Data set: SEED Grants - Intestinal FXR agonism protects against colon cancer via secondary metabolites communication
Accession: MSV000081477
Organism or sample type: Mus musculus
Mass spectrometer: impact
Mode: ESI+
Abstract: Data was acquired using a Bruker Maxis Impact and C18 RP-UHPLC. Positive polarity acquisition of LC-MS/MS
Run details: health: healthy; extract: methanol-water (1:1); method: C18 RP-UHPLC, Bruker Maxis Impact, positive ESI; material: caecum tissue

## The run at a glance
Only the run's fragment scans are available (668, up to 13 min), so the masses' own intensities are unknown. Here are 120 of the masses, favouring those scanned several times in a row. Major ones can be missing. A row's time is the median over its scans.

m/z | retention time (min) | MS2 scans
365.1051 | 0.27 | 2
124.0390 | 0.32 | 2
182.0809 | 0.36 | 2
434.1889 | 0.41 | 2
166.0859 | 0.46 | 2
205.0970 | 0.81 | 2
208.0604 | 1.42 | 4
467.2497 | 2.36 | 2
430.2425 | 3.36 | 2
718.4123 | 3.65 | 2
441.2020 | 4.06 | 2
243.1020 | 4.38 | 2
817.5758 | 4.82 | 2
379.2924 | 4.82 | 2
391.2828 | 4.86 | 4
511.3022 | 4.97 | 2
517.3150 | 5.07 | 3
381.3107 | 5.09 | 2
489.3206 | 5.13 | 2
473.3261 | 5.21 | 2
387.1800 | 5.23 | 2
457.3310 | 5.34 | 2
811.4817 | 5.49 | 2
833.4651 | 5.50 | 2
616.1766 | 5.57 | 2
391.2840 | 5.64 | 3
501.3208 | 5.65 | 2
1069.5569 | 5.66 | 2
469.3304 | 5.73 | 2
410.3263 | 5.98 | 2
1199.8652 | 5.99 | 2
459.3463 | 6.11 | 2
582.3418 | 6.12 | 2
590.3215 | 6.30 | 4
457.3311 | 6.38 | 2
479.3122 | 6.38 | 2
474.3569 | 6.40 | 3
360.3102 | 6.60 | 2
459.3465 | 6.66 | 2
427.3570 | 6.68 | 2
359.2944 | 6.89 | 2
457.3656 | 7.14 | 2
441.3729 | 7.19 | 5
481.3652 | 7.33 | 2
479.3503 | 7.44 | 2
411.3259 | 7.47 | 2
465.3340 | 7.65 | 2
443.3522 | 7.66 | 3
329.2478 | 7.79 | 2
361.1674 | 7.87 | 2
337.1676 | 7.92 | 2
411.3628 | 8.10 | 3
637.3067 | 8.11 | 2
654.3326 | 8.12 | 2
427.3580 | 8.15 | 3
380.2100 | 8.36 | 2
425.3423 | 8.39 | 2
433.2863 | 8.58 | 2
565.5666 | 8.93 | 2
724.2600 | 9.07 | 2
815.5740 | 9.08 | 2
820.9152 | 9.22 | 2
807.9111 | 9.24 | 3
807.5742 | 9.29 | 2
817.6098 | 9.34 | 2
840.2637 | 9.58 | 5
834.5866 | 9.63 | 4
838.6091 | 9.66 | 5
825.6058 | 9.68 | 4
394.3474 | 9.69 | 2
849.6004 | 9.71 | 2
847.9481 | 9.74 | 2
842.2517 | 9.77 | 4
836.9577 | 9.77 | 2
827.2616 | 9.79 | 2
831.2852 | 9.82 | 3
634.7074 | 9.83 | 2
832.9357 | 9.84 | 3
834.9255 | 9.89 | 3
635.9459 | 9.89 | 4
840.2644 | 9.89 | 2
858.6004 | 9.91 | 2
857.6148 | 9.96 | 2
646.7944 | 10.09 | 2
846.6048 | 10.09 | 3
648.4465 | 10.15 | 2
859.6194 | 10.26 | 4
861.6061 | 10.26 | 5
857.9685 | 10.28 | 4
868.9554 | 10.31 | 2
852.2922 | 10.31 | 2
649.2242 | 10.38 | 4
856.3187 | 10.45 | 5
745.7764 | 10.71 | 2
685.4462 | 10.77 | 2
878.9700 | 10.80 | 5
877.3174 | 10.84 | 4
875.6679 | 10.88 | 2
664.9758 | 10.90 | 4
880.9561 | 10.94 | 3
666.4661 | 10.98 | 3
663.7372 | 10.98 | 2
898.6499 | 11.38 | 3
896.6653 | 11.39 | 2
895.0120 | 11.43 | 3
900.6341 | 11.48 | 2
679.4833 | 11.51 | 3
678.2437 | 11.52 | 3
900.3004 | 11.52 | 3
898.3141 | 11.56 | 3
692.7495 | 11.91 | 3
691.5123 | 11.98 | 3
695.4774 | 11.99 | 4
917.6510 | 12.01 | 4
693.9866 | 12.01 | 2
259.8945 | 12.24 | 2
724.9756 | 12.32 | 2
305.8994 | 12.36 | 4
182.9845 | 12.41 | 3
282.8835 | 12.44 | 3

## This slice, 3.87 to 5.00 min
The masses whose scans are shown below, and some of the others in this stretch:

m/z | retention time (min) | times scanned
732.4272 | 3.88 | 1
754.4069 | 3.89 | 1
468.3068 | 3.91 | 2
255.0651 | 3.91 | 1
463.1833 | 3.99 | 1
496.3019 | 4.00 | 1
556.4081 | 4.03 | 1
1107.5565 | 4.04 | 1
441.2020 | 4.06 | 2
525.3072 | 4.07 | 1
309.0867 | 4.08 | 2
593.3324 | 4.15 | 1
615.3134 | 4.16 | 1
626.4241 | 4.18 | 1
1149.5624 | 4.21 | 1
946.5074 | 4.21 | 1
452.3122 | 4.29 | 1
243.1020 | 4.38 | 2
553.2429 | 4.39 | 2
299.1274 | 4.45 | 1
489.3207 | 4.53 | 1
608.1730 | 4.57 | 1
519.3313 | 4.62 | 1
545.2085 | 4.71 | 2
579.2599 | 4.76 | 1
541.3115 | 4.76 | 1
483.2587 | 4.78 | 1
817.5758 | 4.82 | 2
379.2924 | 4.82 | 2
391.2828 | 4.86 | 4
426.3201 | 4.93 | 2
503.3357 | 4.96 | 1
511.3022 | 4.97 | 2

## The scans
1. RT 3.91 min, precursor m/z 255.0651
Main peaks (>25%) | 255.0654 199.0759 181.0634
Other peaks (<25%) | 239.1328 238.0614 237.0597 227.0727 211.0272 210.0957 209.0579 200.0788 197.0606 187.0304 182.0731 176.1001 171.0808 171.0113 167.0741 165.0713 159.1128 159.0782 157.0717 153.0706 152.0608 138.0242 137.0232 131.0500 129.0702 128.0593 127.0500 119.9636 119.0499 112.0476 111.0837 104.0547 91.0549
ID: Tentatively Daidzein, O=c1c(-c2ccc(O)cc2)coc2cc(O)ccc12 or a related isomer (C15H10O4, [M+H]+).

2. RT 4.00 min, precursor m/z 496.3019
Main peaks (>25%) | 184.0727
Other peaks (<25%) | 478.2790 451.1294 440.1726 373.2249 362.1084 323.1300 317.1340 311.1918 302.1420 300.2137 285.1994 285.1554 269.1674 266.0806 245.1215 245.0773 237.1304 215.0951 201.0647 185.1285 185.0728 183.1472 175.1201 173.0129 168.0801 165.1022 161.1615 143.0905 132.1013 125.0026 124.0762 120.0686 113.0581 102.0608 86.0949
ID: A weak lead: PC 15:0, C23H46NO8P, [M+H]+. Estimated probability 0.59.
Peak formulas, by exact mass: 124.0762 = C7H10NO+; 132.1013 = C6H14NO2+; 168.0801 = C12H10N+; 184.0727 = C5H15NO4P+; 245.0773 = C7H18O7P+; 317.1340 = C11H26O8P+

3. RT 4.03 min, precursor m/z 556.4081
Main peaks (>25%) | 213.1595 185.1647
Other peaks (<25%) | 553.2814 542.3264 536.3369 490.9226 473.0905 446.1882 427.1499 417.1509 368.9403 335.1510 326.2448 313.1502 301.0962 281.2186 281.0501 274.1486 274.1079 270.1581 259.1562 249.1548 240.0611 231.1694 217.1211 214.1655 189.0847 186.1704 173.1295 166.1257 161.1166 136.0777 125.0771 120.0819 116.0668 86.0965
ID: Small ions: 161.1166 C8H17O3+, 86.0965 C5H12N+. Commonly read as 86.0965 (leucine or isoleucine immonium), though other structures fit.

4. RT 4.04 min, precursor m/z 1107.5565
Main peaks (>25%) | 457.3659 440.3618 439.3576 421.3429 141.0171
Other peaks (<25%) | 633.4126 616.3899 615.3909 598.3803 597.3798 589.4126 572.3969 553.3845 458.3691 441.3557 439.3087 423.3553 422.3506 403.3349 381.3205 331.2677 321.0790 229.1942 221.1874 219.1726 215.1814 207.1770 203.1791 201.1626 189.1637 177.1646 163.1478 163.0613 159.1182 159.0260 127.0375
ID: [M+H]+ of C53H86O24; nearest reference CC1(C)CC2C3=CCC4C5(C)CCC(OC6OC(C(=O)O)C(O)C(O)C6OC6OC(CO)C(O)C(O)C6O)C(C)(CO)C5CCC4(C)C3(C)CCC2(C)C(OC2OCC(O)C(OC3OC(CO)C(O)C(O)C3O)C2O)C1O, or a close isomer. Class: Prenol lipids.
Peak formulas, by exact mass: 141.0171 = C6H5O4+; 163.1478 = C12H19+; 189.1637 = C14H21+; 201.1626 = C15H21+; 203.1791 = C15H23+; 219.1726 = C15H23O+; 403.3349 = C30H43+; 439.3576 = C30H47O2+; 457.3659 = C30H49O3+; 615.3909 = C29H59O13+

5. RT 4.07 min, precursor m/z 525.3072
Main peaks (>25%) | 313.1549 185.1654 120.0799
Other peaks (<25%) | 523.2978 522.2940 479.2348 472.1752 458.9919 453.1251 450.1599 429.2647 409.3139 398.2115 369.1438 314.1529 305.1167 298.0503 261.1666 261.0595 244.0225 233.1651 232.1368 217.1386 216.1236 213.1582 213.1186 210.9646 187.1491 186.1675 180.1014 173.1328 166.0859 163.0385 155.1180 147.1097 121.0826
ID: Ion formula probably C29H41N4O5+. Estimated probability 0.56.
Peak formulas, by exact mass: 120.0799 = C8H10N+; 155.1180 = C8H15N2O+; 163.0385 = C9H7O3+; 166.0859 = C9H12NO2+; 173.1328 = C13H17+; 180.1014 = C10H14NO2+; 213.1186 = C5H17N4O5+; 213.1582 = C11H21N2O2+; 233.1651 = C14H21N2O+; 305.1167 = C20H17O3+; 313.1549 = C18H21N2O3+; 369.1438 = C20H21N2O5+; 398.2115 = C27H28NO2+; 429.2647 = C27H33N4O+

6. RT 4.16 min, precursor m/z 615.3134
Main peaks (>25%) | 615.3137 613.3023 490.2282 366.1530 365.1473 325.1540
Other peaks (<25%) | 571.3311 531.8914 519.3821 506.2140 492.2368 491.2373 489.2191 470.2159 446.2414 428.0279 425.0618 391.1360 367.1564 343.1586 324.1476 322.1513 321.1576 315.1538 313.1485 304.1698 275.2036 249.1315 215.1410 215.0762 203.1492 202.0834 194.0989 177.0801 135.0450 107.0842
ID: Tentatively Urobilinogen, CCC1=C(C)C(Cc2[nH]c(Cc3[nH]c(CC4NC(=O)C(C)=C4CC)c(C)c3CCC(=O)O)c(CCC(=O)O)c2C)NC1=O (C33H44N4O6, [M+Na]+). Estimated probability 0.56. Class: Tetrapyrroles and derivatives.
Candidates for C33H44N4O6 [M+Na]+, with the chance of each: Urobilinogen, CCC1=C(C)C(Cc2[nH]c(Cc3[nH]c(CC4NC(=O)C(C)=C4CC)c(C)c3CCC(=O)O)c(CCC(=O)O)c2C)NC1=O (0.56); CCC1=C(C)C(Cc2[nH]c(Cc3[nH]c(CC4NC(=O)C(CC)=C4C)c(C)c3CCC(=O)O)c(CCC(=O)O)c2C)NC1=O (0.05); none of these (0.39)
Peak formulas, by exact mass: 107.0842 = C8H11+; 202.0834 = C10H13NNaO2+; 203.1492 = C8H19N4O2+; 215.0762 = C7H11N4O4+; 304.1698 = C21H22NO+; 315.1538 = C14H23N2O6+; 322.1513 = C17H21N3NaO2+; 324.1476 = C22H18N3+; 391.1360 = C19H20N4NaO4+; 490.2282 = C26H33N3NaO5+; 492.2368 = C29H34NO6+; 615.3137 = C33H44N4NaO6+ precursor

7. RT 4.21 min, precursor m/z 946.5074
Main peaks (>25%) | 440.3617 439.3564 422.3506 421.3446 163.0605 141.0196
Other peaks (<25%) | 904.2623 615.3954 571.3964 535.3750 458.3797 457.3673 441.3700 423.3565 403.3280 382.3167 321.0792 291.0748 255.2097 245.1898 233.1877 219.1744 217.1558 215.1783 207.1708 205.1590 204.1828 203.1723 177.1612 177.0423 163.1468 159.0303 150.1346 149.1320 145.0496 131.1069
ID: Small ions: 163.1468 C12H19+, 149.1320 C11H17+, 131.1069 C7H15O2+.

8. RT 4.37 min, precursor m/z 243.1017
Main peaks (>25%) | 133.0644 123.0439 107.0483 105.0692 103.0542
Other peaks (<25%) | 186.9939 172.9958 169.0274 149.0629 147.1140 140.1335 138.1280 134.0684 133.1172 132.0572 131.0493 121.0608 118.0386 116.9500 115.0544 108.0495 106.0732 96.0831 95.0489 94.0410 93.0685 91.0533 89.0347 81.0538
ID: Tentative: Equol (C15H14O3, [M+H]+), Oc1ccc(C2COc3cc(O)ccc3C2)cc1, or a close isomer. Class: Phenylpropanoids and polyketides / Isoflavonoids.
Peak formulas, by exact mass: 91.0533 = C7H7+; 103.0542 = C8H7+; 105.0692 = C8H9+; 107.0483 = C7H7O+; 115.0544 = C9H7+; 123.0439 = C7H7O2+; 131.0493 = C9H7O+; 133.0644 = C9H9O+

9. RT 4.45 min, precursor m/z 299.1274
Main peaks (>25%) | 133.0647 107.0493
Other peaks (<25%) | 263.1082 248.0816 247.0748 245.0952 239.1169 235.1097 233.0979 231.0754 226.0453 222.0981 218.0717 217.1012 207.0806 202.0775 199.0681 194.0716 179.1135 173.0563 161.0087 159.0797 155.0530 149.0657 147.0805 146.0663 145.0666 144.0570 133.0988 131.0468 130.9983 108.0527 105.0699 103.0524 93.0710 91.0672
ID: Tentative: Enterolactone (C18H18O4, [M+H]+), O=C1OCC(Cc2cccc(O)c2)C1Cc1cccc(O)c1, or a close isomer. (Lignans, neolignans and related compounds / Furanoid lignans).
Peak formulas, by exact mass: 105.0699 = C8H9+; 107.0493 = C7H7O+; 133.0647 = C9H9O+; 147.0805 = C10H11O+; 159.0797 = C11H11O+; 217.1012 = C17H13+; 245.0952 = C18H13O+ (3 H2O lost); 248.0816 = C17H12O2+•

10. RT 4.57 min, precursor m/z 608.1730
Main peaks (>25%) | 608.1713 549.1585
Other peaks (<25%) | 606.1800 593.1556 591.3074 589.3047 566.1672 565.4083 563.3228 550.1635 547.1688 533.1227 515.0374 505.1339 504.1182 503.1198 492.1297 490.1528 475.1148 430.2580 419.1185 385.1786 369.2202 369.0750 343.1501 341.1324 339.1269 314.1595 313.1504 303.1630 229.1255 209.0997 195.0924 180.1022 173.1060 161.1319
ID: Small ions: 173.1060 C11H13N2+, 161.1319 C12H17+.

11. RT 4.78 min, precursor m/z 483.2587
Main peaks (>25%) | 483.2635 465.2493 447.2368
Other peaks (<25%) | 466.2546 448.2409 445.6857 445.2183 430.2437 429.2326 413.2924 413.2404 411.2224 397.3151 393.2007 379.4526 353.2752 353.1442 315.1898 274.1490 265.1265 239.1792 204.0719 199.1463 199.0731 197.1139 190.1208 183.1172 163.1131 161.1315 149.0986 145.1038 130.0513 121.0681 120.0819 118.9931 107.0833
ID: Mass differences fit 2 H2O to 447.2368. Small ions: 161.1315 C12H17+.

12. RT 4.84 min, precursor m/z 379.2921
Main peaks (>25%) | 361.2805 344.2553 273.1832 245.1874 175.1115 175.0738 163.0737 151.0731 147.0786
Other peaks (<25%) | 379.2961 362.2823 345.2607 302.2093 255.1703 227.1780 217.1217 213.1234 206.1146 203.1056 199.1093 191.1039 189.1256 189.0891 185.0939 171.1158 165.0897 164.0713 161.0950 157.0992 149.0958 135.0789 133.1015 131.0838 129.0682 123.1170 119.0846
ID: Mass differences fit H2O to 361.2805, H2O + NH3 to 344.2553. Small ions: 171.1158 C13H15+, 149.0958 C10H13O+, 133.1015 C10H13+, 123.1170 C9H15+, 119.0846 C9H11+.

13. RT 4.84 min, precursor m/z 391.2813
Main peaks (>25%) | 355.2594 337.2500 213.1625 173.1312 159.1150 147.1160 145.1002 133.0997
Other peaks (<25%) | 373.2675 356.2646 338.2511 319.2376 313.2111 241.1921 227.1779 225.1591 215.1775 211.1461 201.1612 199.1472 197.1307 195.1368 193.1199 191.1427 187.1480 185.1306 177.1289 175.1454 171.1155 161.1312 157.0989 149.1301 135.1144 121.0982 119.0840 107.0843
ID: Ion formula probably C22H40NaO4+. A better scan would help confirm this. Estimated probability 0.76.
Peak formulas, by exact mass: 107.0843 = C8H11+; 133.0997 = C10H13+; 145.1002 = C11H13+; 147.1160 = C11H15+; 161.1312 = C12H17+; 171.1155 = C13H15+; 173.1312 = C13H17+; 187.1480 = C14H19+; 191.1427 = C13H19O+; 193.1199 = C10H18NaO2+; 195.1368 = C12H19O2+; 199.1472 = C15H19+; 213.1625 = C16H21+

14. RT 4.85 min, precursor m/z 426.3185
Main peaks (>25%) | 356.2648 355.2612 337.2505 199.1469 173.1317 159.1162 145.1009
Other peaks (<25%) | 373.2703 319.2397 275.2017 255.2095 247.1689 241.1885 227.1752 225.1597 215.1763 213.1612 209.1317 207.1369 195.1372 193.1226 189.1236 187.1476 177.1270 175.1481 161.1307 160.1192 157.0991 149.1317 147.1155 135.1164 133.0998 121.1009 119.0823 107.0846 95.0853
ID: [M+NH4]+ of C24H40O5, probably Muricholic acid, CC(CCC(=O)O)C1CCC2C3C(O)C(O)C4CC(O)CCC4(C)C3CCC12C. Estimated probability 0.71. Class: Steroids and steroid derivatives.
Candidates for C24H40O5 [M+NH4]+, with the chance of each: Muricholic acid, CC(CCC(=O)O)C1CCC2C3C(O)C(O)C4CC(O)CCC4(C)C3CCC12C (0.71); CC(CCC(=O)O)C1CCC2C3C(O)CC4CC(O)CCC4(C)C3C(O)CC12C (0.05); none of these (0.24)
Peak formulas, by exact mass: 95.0853 = C7H11+; 107.0846 = C8H11+; 121.1009 = C9H13+; 133.0998 = C10H13+; 135.1164 = C10H15+; 145.1009 = C11H13+; 147.1155 = C11H15+; 149.1317 = C11H17+; 159.1162 = C12H15+; 173.1317 = C13H17+; 175.1481 = C13H19+; 177.1270 = C12H17O+; 187.1476 = C14H19+; 193.1226 = C12H17O2+; 195.1372 = C12H19O2+; 199.1469 = C15H19+; 207.1369 = C13H19O2+; 209.1317 = C16H17+; 337.2505 = C24H33O+; 355.2612 = C24H35O2+

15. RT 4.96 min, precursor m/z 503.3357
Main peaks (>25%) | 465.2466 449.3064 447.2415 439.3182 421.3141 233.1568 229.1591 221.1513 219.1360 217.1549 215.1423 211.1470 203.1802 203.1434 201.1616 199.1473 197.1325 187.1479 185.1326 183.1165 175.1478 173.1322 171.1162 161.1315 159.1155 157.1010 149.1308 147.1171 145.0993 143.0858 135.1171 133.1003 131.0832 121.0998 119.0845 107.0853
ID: C30H47O6+; most likely C30H46O6 as [M+H]+. No structure assigned. Estimated probability 0.75.
Peak formulas, by exact mass: 107.0853 = C8H11+; 119.0845 = C9H11+; 121.0998 = C9H13+; 133.1003 = C10H13+; 135.1171 = C10H15+; 143.0858 = C11H11+; 147.1171 = C11H15+; 157.1010 = C12H13+; 159.1155 = C12H15+; 161.1315 = C12H17+; 171.1162 = C13H15+; 173.1322 = C13H17+; 175.1478 = C13H19+; 183.1165 = C14H15+; 185.1326 = C14H17+; 187.1479 = C14H19+; 197.1325 = C15H17+; 199.1473 = C15H19+; 211.1470 = C16H19+; 215.1423 = C15H19O+; 439.3182 = C29H43O3+ (CH2O2 + H2O lost)

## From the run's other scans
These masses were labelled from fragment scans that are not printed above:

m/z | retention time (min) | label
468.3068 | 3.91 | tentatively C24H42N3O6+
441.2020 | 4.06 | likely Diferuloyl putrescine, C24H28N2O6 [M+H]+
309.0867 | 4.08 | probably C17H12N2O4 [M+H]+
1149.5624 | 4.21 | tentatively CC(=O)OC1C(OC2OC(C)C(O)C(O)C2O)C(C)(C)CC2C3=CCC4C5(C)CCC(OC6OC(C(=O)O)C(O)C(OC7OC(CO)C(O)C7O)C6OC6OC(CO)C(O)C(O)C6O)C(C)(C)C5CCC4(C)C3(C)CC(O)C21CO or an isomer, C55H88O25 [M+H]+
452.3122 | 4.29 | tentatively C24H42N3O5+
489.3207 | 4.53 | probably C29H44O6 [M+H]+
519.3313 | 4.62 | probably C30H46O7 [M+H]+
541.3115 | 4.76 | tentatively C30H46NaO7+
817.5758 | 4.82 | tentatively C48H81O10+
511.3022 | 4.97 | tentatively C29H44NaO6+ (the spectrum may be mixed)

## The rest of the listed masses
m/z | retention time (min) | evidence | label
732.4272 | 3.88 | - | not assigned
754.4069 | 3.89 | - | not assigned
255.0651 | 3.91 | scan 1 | tentatively Daidzein or an isomer, C15H10O4 [M+H]+
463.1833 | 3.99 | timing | probably [M+Na]+ of the molecule that gives 441.2020 (likely Diferuloyl putrescine)
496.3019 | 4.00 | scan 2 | tentatively PC 15:0, C23H46NO8P [M+H]+
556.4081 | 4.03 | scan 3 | not assigned
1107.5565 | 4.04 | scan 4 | tentatively CC1(C)CC2C3=CCC4C5(C)CCC(OC6OC(C(=O)O)C(O)C(O)C6OC6OC(CO)C(O)C(O)C6O)C(C)(CO)C5CCC4(C)C3(C)CCC2(C)C(OC2OCC(O)C(OC3OC(CO)C(O)C(O)C3O)C2O)C1O or an isomer, C53H86O24 [M+H]+
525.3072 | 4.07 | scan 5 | tentatively C29H41N4O5+
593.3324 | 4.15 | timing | probably [M+H]+ of the molecule that gives 615.3134 (tentatively Urobilinogen)
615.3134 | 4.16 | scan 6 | tentatively Urobilinogen, C33H44N4O6 [M+Na]+
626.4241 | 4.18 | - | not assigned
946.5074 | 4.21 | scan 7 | not assigned
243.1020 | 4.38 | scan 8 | tentatively Equol or an isomer, C15H14O3 [M+H]+
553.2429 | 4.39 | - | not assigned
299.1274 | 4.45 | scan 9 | tentatively Enterolactone or an isomer, C18H18O4 [M+H]+
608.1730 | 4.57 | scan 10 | not assigned
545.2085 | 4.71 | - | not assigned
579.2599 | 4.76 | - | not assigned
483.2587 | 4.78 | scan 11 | not assigned
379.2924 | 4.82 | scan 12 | not assigned
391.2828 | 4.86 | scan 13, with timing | tentatively C22H40NaO4+, though it may just be [M+H-H2O]+ of the molecule that gives 426.3201 (likely Muricholic acid)
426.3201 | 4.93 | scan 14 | likely Muricholic acid, C24H40O5 [M+NH4]+
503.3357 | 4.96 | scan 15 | probably C30H46O6 [M+H]+

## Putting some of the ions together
- At 4.06 min, 2 masses probably come from one molecule, likely Diferuloyl putrescine (C24H28N2O6): 441.2020 [M+H]+ and 463.1833 [M+Na]+.
- At 4.16 min, 2 masses probably come from one molecule, tentatively Urobilinogen (C33H44N4O6): 615.3134 [M+Na]+ and 593.3324 [M+H]+.